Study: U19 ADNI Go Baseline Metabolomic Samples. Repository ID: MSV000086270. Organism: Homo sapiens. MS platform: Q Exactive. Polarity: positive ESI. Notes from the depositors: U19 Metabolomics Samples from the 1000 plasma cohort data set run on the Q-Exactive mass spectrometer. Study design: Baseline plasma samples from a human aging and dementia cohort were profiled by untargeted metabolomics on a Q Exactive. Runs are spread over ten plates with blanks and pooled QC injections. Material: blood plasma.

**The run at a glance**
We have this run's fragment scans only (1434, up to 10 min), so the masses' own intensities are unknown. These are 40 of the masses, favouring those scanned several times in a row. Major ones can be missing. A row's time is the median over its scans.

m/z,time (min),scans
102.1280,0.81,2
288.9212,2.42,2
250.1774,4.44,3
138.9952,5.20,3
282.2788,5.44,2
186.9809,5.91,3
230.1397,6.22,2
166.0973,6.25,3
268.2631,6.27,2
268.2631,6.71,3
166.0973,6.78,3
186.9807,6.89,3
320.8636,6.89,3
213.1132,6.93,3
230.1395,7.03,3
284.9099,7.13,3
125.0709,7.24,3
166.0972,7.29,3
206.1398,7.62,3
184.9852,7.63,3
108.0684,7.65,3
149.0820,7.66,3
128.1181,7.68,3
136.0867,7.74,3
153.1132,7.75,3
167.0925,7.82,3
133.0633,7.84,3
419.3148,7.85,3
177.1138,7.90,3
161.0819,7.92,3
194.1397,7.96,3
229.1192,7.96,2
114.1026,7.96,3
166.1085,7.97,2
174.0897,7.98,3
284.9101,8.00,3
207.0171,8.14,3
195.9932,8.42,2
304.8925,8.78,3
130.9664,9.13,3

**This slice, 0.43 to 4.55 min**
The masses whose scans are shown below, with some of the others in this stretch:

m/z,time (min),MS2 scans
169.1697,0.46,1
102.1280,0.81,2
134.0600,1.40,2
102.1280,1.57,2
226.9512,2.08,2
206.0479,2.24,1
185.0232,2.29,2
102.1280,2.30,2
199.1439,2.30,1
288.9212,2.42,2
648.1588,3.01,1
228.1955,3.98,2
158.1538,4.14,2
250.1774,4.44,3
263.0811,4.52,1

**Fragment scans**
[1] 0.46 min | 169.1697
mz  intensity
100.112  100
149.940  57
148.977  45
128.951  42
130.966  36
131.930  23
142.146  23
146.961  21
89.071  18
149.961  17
Best ion formula, uncertain: C10H21N2+. The call may need more than this one scan. Much of the strong signal is not assigned to this ion.

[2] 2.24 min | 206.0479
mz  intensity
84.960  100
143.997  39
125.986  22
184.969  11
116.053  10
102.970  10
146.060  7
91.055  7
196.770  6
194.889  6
Low-mass fragments fit 91.055 C7H7+.

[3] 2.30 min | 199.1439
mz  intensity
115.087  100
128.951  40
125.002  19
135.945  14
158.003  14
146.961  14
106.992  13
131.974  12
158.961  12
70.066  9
Best ion formula, uncertain: C10H19N2O2+. Much of the strong signal is not assigned to this ion.

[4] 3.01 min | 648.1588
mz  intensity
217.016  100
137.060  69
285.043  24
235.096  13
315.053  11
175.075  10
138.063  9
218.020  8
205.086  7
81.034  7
Likely formula C26H30O16S ([M+NH4]+, ion C26H34NO16S+). Confidence 0.79.
Peak assignments:
  m/z 81.034 C5H5O+
  m/z 137.060 C8H9O2+
  m/z 175.075 C11H11O2+
  m/z 205.086 C12H13O3+
  m/z 217.016 C8H9O5S+
  m/z 235.096 C13H15O4+
  m/z 285.043 C12H13O6S+

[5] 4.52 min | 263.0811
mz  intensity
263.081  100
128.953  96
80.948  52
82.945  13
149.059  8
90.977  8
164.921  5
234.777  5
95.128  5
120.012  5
Likely inorganic or metal-containing ion. Confidence 0.80.

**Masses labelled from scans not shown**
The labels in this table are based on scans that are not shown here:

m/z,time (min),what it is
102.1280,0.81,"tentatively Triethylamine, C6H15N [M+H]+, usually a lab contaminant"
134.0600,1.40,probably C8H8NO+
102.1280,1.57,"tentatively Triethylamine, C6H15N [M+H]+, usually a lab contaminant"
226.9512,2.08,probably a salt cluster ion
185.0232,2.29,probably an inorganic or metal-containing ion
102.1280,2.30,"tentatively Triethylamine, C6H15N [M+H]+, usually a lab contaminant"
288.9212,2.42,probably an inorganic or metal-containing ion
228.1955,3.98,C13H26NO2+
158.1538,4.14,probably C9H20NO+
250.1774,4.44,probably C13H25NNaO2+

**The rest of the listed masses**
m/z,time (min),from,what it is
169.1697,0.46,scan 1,tentatively C10H21N2+ (the spectrum may be mixed)
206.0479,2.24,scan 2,unknown
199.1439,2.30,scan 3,tentatively C10H19N2O2+ (the spectrum may be mixed)
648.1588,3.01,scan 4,probably C26H30O16S [M+NH4]+
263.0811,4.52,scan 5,probably an inorganic or metal-containing ion